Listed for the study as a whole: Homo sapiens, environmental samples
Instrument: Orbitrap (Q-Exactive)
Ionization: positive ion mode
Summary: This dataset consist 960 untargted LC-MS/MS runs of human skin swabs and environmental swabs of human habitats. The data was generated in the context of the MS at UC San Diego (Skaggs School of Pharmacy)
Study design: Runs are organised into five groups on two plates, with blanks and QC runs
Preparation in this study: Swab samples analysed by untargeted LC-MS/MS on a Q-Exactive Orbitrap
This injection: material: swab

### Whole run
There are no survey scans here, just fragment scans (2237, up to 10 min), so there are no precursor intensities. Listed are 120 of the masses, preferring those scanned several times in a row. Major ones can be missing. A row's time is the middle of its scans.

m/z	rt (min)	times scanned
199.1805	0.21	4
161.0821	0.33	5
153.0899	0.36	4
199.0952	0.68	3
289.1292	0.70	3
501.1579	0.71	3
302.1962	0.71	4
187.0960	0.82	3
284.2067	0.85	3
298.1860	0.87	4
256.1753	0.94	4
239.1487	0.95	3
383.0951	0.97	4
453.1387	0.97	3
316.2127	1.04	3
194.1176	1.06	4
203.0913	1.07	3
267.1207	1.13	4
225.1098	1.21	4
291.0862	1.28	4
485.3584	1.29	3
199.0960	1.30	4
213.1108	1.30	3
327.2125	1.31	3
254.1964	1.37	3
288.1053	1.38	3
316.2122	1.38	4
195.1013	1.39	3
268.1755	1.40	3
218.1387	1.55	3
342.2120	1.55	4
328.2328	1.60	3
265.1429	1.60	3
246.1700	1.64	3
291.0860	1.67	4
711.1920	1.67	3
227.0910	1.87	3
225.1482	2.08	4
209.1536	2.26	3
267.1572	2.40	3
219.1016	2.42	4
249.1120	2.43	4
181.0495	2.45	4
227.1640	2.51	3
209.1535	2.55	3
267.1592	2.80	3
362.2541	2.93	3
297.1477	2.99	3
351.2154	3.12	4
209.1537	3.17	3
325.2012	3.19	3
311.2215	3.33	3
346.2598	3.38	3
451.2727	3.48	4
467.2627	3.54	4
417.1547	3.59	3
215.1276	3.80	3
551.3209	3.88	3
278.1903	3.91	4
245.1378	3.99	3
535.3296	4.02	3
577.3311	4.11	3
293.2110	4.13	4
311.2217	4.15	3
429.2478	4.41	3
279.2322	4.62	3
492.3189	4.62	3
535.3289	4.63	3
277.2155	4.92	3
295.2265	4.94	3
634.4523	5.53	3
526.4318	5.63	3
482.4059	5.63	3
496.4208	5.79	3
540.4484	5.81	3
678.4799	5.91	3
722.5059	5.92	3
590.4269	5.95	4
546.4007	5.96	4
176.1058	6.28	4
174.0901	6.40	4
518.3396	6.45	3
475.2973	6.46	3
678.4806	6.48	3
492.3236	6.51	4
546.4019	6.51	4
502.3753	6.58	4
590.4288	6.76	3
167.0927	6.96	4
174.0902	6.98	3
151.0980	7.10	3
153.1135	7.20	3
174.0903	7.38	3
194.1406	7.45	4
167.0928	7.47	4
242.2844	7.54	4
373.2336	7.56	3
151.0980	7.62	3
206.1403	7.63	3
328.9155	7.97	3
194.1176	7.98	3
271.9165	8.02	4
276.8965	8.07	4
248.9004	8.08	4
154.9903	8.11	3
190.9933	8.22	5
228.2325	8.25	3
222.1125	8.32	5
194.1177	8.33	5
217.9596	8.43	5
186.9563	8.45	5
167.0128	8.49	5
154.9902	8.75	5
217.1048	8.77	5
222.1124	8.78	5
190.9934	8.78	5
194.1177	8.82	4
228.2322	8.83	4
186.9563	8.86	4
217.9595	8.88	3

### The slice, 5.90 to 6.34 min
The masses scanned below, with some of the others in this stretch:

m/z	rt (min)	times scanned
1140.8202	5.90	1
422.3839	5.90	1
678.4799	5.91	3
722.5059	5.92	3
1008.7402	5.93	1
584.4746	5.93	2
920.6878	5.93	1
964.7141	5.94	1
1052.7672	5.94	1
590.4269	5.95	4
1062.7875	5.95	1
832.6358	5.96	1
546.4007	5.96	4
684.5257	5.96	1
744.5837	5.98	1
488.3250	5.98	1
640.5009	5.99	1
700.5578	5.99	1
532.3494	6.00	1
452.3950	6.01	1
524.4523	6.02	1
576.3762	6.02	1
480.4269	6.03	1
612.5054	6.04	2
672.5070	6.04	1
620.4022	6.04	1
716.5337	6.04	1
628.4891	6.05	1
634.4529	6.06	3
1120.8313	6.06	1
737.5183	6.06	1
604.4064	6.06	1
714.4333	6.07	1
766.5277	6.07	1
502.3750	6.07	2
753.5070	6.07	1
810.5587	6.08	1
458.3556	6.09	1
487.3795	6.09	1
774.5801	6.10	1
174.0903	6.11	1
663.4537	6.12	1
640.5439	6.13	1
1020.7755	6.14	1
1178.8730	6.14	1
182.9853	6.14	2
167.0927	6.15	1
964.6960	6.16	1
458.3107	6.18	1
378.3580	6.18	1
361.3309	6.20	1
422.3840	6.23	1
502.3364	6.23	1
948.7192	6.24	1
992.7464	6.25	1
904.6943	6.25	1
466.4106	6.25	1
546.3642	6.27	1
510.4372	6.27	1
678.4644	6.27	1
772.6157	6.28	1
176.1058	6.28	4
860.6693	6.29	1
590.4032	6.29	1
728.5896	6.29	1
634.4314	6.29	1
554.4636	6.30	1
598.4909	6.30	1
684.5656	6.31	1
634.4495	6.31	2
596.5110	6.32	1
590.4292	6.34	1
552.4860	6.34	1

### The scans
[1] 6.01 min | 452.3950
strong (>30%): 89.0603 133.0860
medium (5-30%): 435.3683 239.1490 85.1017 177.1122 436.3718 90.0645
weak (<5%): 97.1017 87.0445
[M+NH4]+ of C24H50O6; a weak lead is CCCCCCCCCCCCCCOCCOCCOCCOCCOCCO or something close to it. Class: Organooxygen compounds.
Assigned peaks:
85.1017 C6H13+
87.0445 C4H7O2+
97.1017 C7H13+
239.1490 C10H23O6+
435.3683 C24H51O6+ (NH3 lost)

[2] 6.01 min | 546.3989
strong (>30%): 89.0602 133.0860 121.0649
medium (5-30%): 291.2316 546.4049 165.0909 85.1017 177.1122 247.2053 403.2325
[M+NH4]+ of C29H52O8; a weak lead is CCCCCCCCCc1ccc(OCCOCCOCCOCCOCCOCCOCCO)cc1 or something close to it. Class: Benzene and substituted derivatives.
Structure candidates for C29H52O8 [M+NH4]+, most likely first:
22% CCCCCCCCCc1ccc(OCCOCCOCCOCCOCCOCCOCCO)cc1
18% CCCCCCC(C)(C)c1ccc(OCCOCCOCCOCCOCCOCCOCCO)cc1
60% other
Assigned peaks:
85.1017 C6H13+
121.0649 C8H9O+
165.0909 C10H13O2+
247.2053 C17H27O+
291.2316 C19H31O2+
403.2325 C20H35O8+
546.4049 C29H56NO8+ precursor

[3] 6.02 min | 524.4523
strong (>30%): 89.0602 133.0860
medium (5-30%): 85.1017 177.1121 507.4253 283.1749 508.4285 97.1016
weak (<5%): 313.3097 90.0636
[M+NH4]+ of C28H58O7; a weak lead is CCCCCCCCCCCCCCCCOCCOCCOCCOCCOCCOCCO or something close to it. Class: Organooxygen compounds.
Assigned peaks:
85.1017 C6H13+
97.1016 C7H13+
283.1749 C12H27O7+
507.4253 C28H59O7+ (NH3 lost)

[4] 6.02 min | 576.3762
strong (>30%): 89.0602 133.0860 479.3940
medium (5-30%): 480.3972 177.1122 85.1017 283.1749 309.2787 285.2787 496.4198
[M+NH4]+ of C26H54O10S; a weak lead is CCCCCCCCCCCCCCOCCOCCOCCOCCOCCOCCOS(=O)(=O)O or something close to it. Class: Organic sulfuric acids and derivatives.
Assigned peaks:
85.1017 C6H13+
89.0602 C4H9O2+
177.1122 C8H17O4+
283.1749 C12H27O7+
285.2787 C18H37O2+
309.2787 C20H37O2+
479.3940 C26H55O7+ (H3NO3S lost)

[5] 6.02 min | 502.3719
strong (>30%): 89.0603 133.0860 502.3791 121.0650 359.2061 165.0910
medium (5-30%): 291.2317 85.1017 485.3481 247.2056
Low-mass fragments fit 121.0650 C8H9O+, 89.0603 C4H9O2+, 85.1017 C6H13+. Possible markers: 89.0603 (polyethylene glycol unit). Candidate ion formulas, none certain: C27H52NO7+ 0.39.

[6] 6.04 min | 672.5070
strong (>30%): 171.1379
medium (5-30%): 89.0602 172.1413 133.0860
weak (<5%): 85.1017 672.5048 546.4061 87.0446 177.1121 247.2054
Best ion formula, uncertain: C37H70NO9+. This scan alone may not settle the call.
Assigned peaks:
85.1017 C6H13+
171.1379 C10H19O2+
672.5048 C37H70NO9+ precursor

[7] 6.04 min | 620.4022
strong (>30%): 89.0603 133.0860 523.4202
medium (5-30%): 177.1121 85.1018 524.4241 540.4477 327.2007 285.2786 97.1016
[M+NH4]+ of C28H58O11S; probably CCCCCCCCCCCCCCOCCOCCOCCOCCOCCOCCOCCOS(=O)(=O)O or a near isomer.
Assigned peaks:
85.1018 C6H13+
89.0603 C4H9O2+
97.1016 C7H13+
177.1121 C8H17O4+
285.2786 C18H37O2+
327.2007 C14H31O8+
523.4202 C28H59O8+ (H3NO3S lost)

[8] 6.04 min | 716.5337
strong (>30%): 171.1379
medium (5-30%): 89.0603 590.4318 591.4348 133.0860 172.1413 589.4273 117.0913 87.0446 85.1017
Low-mass fragments fit 117.0913 C6H13O2+, 89.0603 C4H9O2+, 87.0446 C4H7O2+, 85.1017 C6H13+. Possible markers: 89.0603 (polyethylene glycol unit).

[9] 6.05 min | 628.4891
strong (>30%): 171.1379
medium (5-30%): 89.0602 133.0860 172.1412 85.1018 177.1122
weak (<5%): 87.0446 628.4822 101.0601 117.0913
Low-mass fragments fit 89.0602 C4H9O2+, 85.1018 C6H13+. Possible markers: 89.0602 (polyethylene glycol unit).

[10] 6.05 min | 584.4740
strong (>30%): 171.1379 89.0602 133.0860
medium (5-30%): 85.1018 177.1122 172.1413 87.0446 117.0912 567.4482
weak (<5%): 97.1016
Ion C30H66NO9+, likely [M+NH4]+ of C30H62O9; structure open. Class: Organooxygen compounds. This scan alone may not settle the call.
Structure candidates for C30H62O9 [M+NH4]+, most likely first:
42% CCCCCCCCCCCCCCOCCOCCOCCOCCOCCOCCOCCOCCO
58% other
Assigned peaks:
85.1018 C6H13+
87.0446 C4H7O2+
89.0602 C4H9O2+
97.1016 C7H13+
117.0912 C6H13O2+
171.1379 C10H19O2+
177.1122 C8H17O4+
567.4482 C30H63O9+ (NH3 lost)

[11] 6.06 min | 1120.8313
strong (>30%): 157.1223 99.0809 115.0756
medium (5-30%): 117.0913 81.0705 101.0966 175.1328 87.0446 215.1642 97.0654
Low-mass fragments fit 157.1223 C9H17O2+, 117.0913 C6H13O2+, 115.0756 C6H11O2+, 101.0966 C6H13O+, 99.0809 C6H11O+, 97.0654 C6H9O+, 87.0446 C4H7O2+, 81.0705 C6H9+.

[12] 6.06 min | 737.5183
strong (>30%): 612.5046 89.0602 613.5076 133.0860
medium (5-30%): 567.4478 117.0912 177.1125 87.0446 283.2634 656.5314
Low-mass fragments fit 117.0912 C6H13O2+, 89.0602 C4H9O2+, 87.0446 C4H7O2+. Possible markers: 89.0602 (polyethylene glycol unit).

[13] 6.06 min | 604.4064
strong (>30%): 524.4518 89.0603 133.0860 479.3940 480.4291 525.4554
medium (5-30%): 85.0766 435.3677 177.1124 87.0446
Best ion formula, uncertain: C28H62NO10S+. This spectrum alone may not be enough to confirm it.
Structure candidates for C28H58O10S [M+NH4]+, most likely first:
30% CCCCCCCCCCCCCCCCOCCOCCOCCOCCOCCOCCOS(=O)(=O)O
70% other
Assigned peaks:
87.0446 C4H7O2+
89.0603 C4H9O2+
177.1124 C8H17O4+
435.3677 C24H51O6+
479.3940 C26H55O7+

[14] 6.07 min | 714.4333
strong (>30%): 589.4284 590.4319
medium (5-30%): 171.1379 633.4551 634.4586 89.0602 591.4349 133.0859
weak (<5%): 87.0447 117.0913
Low-mass fragments fit 89.0602 C4H9O2+.

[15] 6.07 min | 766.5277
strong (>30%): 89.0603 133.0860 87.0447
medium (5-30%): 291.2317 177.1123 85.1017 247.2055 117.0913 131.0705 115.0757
[M+NH4]+ of C39H72O13; a weak lead is CCCCCCCCCc1ccc(OCCOCCOCCOCCOCCOCCOCCOCCOCCOCCOCCOCCO)cc1 or something close to it.
Structure candidates for C39H72O13 [M+NH4]+, most likely first:
47% CCCCCCCCCc1ccc(OCCOCCOCCOCCOCCOCCOCCOCCOCCOCCOCCOCCO)cc1
53% other
Assigned peaks:
85.1017 C6H13+
87.0447 C4H7O2+
89.0603 C4H9O2+
115.0757 C6H11O2+
117.0913 C6H13O2+
131.0705 C6H11O3+
177.1123 C8H17O4+
247.2055 C17H27O+
291.2317 C19H31O2+

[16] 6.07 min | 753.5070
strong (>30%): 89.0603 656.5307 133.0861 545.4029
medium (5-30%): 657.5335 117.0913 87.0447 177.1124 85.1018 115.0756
Low-mass fragments fit 117.0913 C6H13O2+, 115.0756 C6H11O2+, 89.0603 C4H9O2+, 87.0447 C4H7O2+, 85.1018 C6H13+. Possible markers: 89.0603 (polyethylene glycol unit).

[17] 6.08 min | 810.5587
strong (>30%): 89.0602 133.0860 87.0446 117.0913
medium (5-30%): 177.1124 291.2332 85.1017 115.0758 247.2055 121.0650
[M+NH4]+ of C41H76O14; a weak lead is CCCCCCCCCc1ccc(OCCOCCOCCOCCOCCOCCOCCOCCOCCOCCOCCOCCOCCO)cc1 or something close to it.
Structure candidates for C41H76O14 [M+NH4]+, most likely first:
23% CCCCCCCCCc1ccc(OCCOCCOCCOCCOCCOCCOCCOCCOCCOCCOCCOCCOCCO)cc1
5% CCCCCCC(C)(C)c1ccc(OCCOCCOCCOCCOCCOCCOCCOCCOCCOCCOCCOCCOCCO)cc1
5% CCC(C)CCC(CC)c1ccc(OCCOCCOCCOCCOCCOCCOCCOCCOCCOCCOCCOCCOCCO)cc1
3% CCCCCC(C)(CC)c1ccc(OCCOCCOCCOCCOCCOCCOCCOCCOCCOCCOCCOCCOCCO)cc1
64% other
Assigned peaks:
85.1017 C6H13+
87.0446 C4H7O2+
89.0602 C4H9O2+
115.0758 C6H11O2+
117.0913 C6H13O2+
121.0650 C8H9O+
177.1124 C8H17O4+
247.2055 C17H27O+
291.2332 C19H31O2+

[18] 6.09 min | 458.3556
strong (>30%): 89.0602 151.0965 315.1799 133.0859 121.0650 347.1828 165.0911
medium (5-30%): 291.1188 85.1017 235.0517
Low-mass fragments fit 121.0650 C8H9O+, 89.0602 C4H9O2+, 85.1017 C6H13+. Possible markers: 89.0602 (polyethylene glycol unit).

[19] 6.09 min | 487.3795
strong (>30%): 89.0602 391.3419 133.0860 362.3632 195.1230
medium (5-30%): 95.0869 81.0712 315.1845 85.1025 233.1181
Low-mass fragments fit 89.0602 C4H9O2+. Possible markers: 89.0602 (polyethylene glycol unit).

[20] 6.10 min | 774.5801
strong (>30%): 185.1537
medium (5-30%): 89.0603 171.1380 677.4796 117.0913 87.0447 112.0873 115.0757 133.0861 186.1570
Low-mass fragments fit 171.1380 C10H19O2+, 117.0913 C6H13O2+, 115.0757 C6H11O2+, 89.0603 C4H9O2+, 87.0447 C4H7O2+. Possible markers: 89.0603 (polyethylene glycol unit).

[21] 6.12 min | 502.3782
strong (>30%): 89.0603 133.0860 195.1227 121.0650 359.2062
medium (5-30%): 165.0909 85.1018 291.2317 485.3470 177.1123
Low-mass fragments fit 121.0650 C8H9O+, 89.0603 C4H9O2+, 85.1018 C6H13+. Possible markers: 89.0603 (polyethylene glycol unit).

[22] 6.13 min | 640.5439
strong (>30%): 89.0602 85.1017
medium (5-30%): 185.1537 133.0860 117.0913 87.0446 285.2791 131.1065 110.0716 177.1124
Low-mass fragments fit 117.0913 C6H13O2+, 110.0716 C5H8N3+, 89.0602 C4H9O2+, 87.0446 C4H7O2+, 85.1017 C6H13+. Possible markers: 89.0602 (polyethylene glycol unit).

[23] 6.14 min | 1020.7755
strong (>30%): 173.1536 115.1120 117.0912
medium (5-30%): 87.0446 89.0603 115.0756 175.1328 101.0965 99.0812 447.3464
Best ion formula, uncertain: C52H110NO17+.
Structure candidates for C52H106O17 [M+NH4]+, most likely first:
31% CCCCOCC(C)OCC(C)OCC(C)OCC(C)OCC(C)OCC(C)OCC(C)OCC(C)OCC(C)OCC(C)OCC(C)OCC(C)OCC(C)OCC(C)OCC(C)OCC(C)O
69% other
Assigned peaks:
87.0446 C4H7O2+
89.0603 C4H9O2+
99.0812 C6H11O+
101.0965 C6H13O+
115.0756 C6H11O2+
115.1120 C7H15O+
117.0912 C6H13O2+
173.1536 C10H21O2+
175.1328 C9H19O3+
447.3464 C28H47O4+

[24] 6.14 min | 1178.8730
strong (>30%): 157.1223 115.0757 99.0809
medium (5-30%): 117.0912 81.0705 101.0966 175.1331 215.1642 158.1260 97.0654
Low-mass fragments fit 157.1223 C9H17O2+, 117.0912 C6H13O2+, 115.0757 C6H11O2+, 101.0966 C6H13O+, 99.0809 C6H11O+, 97.0654 C6H9O+, 81.0705 C6H9+.

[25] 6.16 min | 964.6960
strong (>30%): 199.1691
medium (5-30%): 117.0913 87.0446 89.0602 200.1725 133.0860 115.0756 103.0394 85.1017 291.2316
Low-mass fragments fit 117.0913 C6H13O2+, 115.0756 C6H11O2+, 103.0394 C4H7O3+, 89.0602 C4H9O2+, 87.0446 C4H7O2+, 85.1017 C6H13+.

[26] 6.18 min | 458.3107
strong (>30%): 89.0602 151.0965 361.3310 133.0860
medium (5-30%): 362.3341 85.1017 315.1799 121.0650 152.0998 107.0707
Low-mass fragments fit 121.0650 C8H9O+, 107.0707 C4H11O3+, 89.0602 C4H9O2+, 85.1017 C6H13+. Possible markers: 89.0602 (polyethylene glycol unit).

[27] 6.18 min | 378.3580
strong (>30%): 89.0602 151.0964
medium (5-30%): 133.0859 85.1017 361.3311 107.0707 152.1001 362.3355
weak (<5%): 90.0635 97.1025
[M+NH4]+ of C21H44O4; a weak lead is 2-[2-(2-pentadecoxyethoxy)ethoxy]ethanol, CCCCCCCCCCCCCCCOCCOCCOCCO or something close to it. Class: Organooxygen compounds.
Assigned peaks:
85.1017 C6H13+
107.0707 C4H11O3+
151.0964 C6H15O4+
361.3311 C21H45O4+ (NH3 lost)

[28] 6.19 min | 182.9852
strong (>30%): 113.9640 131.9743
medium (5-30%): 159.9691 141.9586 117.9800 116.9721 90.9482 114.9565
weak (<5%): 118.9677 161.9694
Reads as inorganic or metal-containing ion.

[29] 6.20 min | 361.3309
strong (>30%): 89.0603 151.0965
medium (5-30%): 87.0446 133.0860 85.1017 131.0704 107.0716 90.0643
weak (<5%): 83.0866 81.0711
Comes out with scan 27, and together they fit one molecule, C21H44O4, as [M+NH4]+ there and [M+H]+ here. [M+H]+ of C21H44O4; a weak lead is 2-[2-(2-pentadecoxyethoxy)ethoxy]ethanol, CCCCCCCCCCCCCCCOCCOCCOCCO or something close to it. Class: Organooxygen compounds.
Assigned peaks:
85.1017 C6H13+
87.0446 C4H7O2+
131.0704 C6H11O3+
151.0965 C6H15O4+

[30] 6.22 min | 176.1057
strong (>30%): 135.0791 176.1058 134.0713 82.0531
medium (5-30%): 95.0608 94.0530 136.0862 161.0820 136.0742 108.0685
Low-mass fragments fit 134.0713 C7H8N3+.

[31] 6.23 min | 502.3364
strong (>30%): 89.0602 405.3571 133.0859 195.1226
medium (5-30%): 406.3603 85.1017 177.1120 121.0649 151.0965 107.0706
Low-mass fragments fit 121.0649 C8H9O+, 107.0706 C4H11O3+, 89.0602 C4H9O2+, 85.1017 C6H13+. Possible markers: 89.0602 (polyethylene glycol unit).

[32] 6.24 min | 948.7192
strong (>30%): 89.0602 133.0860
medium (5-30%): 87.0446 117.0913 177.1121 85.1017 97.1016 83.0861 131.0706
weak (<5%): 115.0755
Ion C48H102NO16+, likely [M+NH4]+ of C48H98O16; structure open.
Structure candidates for C48H98O16 [M+NH4]+, most likely first:
48% CCCCCCCCCCCCCCCCCCOCCOCCOCCOCCOCCOCCOCCOCCOCCOCCOCCOCCOCCOCCOCCO
52% other
Assigned peaks:
83.0861 C6H11+
85.1017 C6H13+
87.0446 C4H7O2+
89.0602 C4H9O2+
97.1016 C7H13+
115.0755 C6H11O2+
117.0913 C6H13O2+
131.0706 C6H11O3+
177.1121 C8H17O4+

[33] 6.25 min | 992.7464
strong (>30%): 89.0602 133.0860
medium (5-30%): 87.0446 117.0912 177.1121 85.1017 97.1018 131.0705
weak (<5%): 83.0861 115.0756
[M+NH4]+ of C50H102O17; a weak lead is CCCCCCCCCCCCCCCCCCOCCOCCOCCOCCOCCOCCOCCOCCOCCOCCOCCOCCOCCOCCOCCOCCO or something close to it.
Assigned peaks:
83.0861 C6H11+
85.1017 C6H13+
87.0446 C4H7O2+
89.0602 C4H9O2+
97.1018 C7H13+
115.0756 C6H11O2+
117.0912 C6H13O2+
131.0705 C6H11O3+
177.1121 C8H17O4+

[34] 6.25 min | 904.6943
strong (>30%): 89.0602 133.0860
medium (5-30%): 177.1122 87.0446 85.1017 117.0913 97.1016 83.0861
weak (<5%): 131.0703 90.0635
Ion C46H98NO15+, likely [M+NH4]+ of C46H94O15; structure open. Class: Organooxygen compounds.
Structure candidates for C46H94O15 [M+NH4]+, most likely first:
48% CCCCCCCCCCCCCCCCCCOCCOCCOCCOCCOCCOCCOCCOCCOCCOCCOCCOCCOCCOCCO
52% other
Assigned peaks:
83.0861 C6H11+
85.1017 C6H13+
87.0446 C4H7O2+
89.0602 C4H9O2+
97.1016 C7H13+
117.0913 C6H13O2+
131.0703 C6H11O3+
177.1122 C8H17O4+

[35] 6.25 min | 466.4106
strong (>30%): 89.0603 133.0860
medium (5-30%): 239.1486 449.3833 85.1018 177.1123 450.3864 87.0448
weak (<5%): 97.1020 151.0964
[M+NH4]+ of C25H52O6; a weak lead is CCCCCCCCCCCCCCCOCCOCCOCCOCCOCCO or something close to it. Class: Organooxygen compounds.
Assigned peaks:
85.1018 C6H13+
87.0448 C4H7O2+
97.1020 C7H13+
239.1486 C10H23O6+
449.3833 C25H53O6+ (NH3 lost)

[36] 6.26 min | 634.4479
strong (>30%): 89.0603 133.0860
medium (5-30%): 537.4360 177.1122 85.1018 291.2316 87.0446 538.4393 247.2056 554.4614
Tentatively Nonoxynol-9, CCCCCCCCCc1ccc(OCCOCCOCCOCCOCCOCCOCCOCCOCCO)cc1 (C33H60O10, [M+NH4]+).
Structure candidates for C33H60O10 [M+NH4]+, most likely first:
59% Nonoxynol-9, CCCCCCCCCc1ccc(OCCOCCOCCOCCOCCOCCOCCOCCOCCO)cc1
6% CCC(C)CCC(CC)c1ccc(OCCOCCOCCOCCOCCOCCOCCOCCOCCO)cc1
5% CCC(C)CC(C)(CC)c1ccc(OCCOCCOCCOCCOCCOCCOCCOCCOCCO)cc1
3% CCCCCCCCCc1ccccc1OCCOCCOCCOCCOCCOCCOCCOCCOCCO
27% other
Assigned peaks:
85.1018 C6H13+
87.0446 C4H7O2+
89.0603 C4H9O2+
177.1122 C8H17O4+
247.2056 C17H27O+
291.2316 C19H31O2+
537.4360 C29H61O8+ (C4H3NO2 lost)

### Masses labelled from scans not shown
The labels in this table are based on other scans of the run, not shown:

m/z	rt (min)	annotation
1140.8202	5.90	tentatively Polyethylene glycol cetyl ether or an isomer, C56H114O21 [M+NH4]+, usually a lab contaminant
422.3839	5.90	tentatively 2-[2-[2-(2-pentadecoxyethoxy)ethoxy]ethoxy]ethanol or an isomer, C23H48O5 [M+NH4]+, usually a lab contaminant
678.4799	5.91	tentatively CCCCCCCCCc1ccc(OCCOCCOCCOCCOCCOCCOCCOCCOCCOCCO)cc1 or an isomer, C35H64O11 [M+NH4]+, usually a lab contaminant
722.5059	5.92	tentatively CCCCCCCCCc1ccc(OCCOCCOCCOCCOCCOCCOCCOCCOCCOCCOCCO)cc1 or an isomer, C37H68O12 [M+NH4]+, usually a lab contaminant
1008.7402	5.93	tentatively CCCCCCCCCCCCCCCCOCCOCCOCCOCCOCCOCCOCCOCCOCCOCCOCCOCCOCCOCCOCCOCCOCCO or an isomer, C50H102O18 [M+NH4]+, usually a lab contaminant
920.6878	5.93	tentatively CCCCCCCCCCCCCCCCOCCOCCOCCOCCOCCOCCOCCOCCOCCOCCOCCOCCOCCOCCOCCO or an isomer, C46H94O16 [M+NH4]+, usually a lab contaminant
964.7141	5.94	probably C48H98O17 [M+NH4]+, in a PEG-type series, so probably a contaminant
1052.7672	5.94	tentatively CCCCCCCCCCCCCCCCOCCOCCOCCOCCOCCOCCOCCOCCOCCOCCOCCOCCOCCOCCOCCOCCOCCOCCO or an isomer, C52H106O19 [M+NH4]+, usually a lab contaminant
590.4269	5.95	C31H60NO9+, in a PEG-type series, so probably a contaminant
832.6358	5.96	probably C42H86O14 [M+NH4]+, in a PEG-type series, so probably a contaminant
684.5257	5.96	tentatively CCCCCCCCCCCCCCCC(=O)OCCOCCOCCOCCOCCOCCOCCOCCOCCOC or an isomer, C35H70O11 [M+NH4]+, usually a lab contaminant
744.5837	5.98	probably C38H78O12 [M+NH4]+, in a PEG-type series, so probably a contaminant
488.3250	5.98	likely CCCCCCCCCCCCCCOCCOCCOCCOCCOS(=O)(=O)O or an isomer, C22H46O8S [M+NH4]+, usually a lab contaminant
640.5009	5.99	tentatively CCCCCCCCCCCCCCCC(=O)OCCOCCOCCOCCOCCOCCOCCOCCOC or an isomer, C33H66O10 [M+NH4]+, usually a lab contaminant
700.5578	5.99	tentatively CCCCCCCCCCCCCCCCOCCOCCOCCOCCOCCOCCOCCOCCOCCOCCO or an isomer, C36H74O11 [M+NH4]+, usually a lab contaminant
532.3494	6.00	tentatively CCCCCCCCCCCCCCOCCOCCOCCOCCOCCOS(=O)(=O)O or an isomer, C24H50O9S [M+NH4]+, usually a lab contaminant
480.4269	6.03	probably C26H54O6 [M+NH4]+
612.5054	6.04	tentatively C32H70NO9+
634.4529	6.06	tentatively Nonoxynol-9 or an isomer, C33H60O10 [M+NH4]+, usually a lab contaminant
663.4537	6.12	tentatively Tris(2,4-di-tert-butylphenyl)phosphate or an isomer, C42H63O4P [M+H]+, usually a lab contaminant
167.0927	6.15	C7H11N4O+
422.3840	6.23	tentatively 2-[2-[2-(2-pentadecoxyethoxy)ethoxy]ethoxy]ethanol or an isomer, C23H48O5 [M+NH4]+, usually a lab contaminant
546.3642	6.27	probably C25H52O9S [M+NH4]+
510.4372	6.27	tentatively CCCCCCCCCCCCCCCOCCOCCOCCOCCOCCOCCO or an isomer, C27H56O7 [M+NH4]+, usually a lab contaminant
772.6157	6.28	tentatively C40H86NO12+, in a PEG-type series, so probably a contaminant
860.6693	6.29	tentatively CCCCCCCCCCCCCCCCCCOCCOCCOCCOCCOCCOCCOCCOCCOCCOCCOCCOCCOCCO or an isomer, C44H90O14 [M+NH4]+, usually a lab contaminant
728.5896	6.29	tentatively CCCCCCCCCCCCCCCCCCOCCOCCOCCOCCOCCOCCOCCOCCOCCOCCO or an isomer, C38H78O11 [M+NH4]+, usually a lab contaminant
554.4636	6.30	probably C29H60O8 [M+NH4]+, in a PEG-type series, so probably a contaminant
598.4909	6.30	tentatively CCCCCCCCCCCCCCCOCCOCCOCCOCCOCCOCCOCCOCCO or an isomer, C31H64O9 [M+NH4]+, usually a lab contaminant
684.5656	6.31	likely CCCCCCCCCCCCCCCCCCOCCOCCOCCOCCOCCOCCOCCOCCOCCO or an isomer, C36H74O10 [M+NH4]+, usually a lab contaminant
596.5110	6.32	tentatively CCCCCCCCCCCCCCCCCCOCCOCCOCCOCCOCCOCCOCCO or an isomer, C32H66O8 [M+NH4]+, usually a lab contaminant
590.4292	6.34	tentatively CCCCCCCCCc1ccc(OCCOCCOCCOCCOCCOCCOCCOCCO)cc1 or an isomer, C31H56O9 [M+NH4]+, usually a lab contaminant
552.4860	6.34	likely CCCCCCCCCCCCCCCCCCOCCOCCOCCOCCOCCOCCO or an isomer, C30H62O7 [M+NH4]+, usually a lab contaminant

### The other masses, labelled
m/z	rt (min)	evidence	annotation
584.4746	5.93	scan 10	probably C30H62O9 [M+NH4]+, in a PEG-type series, so probably a contaminant
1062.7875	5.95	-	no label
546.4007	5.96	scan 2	tentatively CCCCCCCCCc1ccc(OCCOCCOCCOCCOCCOCCOCCO)cc1 or an isomer, C29H52O8 [M+NH4]+, usually a lab contaminant
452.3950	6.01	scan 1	tentatively CCCCCCCCCCCCCCOCCOCCOCCOCCOCCO or an isomer, C24H50O6 [M+NH4]+, usually a lab contaminant
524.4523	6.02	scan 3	tentatively CCCCCCCCCCCCCCCCOCCOCCOCCOCCOCCOCCO or an isomer, C28H58O7 [M+NH4]+, usually a lab contaminant
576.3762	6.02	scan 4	tentatively CCCCCCCCCCCCCCOCCOCCOCCOCCOCCOCCOS(=O)(=O)O or an isomer, C26H54O10S [M+NH4]+, usually a lab contaminant
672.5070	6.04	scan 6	tentatively C37H70NO9+
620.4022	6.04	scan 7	likely CCCCCCCCCCCCCCOCCOCCOCCOCCOCCOCCOCCOS(=O)(=O)O or an isomer, C28H58O11S [M+NH4]+, usually a lab contaminant
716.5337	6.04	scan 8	no label
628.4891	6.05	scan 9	no label
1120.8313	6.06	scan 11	no label
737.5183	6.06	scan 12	no label
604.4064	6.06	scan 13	tentatively C28H62NO10S+
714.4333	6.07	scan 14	no label
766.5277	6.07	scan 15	tentatively CCCCCCCCCc1ccc(OCCOCCOCCOCCOCCOCCOCCOCCOCCOCCOCCOCCO)cc1 or an isomer, C39H72O13 [M+NH4]+, usually a lab contaminant
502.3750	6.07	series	probably a PEG-type polymer or detergent, one of a series 44.026 Da apart in neutral mass
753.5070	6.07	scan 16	no label
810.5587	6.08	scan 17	tentatively CCCCCCCCCc1ccc(OCCOCCOCCOCCOCCOCCOCCOCCOCCOCCOCCOCCOCCO)cc1 or an isomer, C41H76O14 [M+NH4]+, usually a lab contaminant
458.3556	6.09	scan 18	no label
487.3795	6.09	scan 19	no label
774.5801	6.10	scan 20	no label
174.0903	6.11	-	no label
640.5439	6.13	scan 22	no label
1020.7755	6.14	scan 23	tentatively C52H110NO17+
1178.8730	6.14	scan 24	no label
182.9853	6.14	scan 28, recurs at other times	probably an inorganic or metal-containing ion (perhaps background, or a peak's tail)
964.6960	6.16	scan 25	no label
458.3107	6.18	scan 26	no label
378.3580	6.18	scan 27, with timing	probably [M+NH4]+ of the molecule that gives 361.3309 (tentatively 2-[2-(2-pentadecoxyethoxy)ethoxy]ethanol or an isomer), usually a lab contaminant
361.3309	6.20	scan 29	tentatively 2-[2-(2-pentadecoxyethoxy)ethoxy]ethanol or an isomer, C21H44O4 [M+H]+, usually a lab contaminant
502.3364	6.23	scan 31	no label
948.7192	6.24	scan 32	probably C48H98O16 [M+NH4]+, in a PEG-type series, so probably a contaminant
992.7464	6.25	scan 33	tentatively CCCCCCCCCCCCCCCCCCOCCOCCOCCOCCOCCOCCOCCOCCOCCOCCOCCOCCOCCOCCOCCOCCO or an isomer, C50H102O17 [M+NH4]+, usually a lab contaminant
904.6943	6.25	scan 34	probably C46H94O15 [M+NH4]+, in a PEG-type series, so probably a contaminant
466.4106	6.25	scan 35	tentatively CCCCCCCCCCCCCCCOCCOCCOCCOCCOCCO or an isomer, C25H52O6 [M+NH4]+, usually a lab contaminant
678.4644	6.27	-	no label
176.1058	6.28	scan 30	no label
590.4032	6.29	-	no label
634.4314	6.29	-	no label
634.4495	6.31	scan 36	tentatively Nonoxynol-9, C33H60O10 [M+NH4]+, usually a lab contaminant

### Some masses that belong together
- At 6.20 min, 2 masses probably come from one molecule, tentatively 2-[2-(2-pentadecoxyethoxy)ethoxy]ethanol or an isomer (C21H44O4), usually a lab contaminant: 361.3309 [M+H]+ and 378.3580 [M+NH4]+.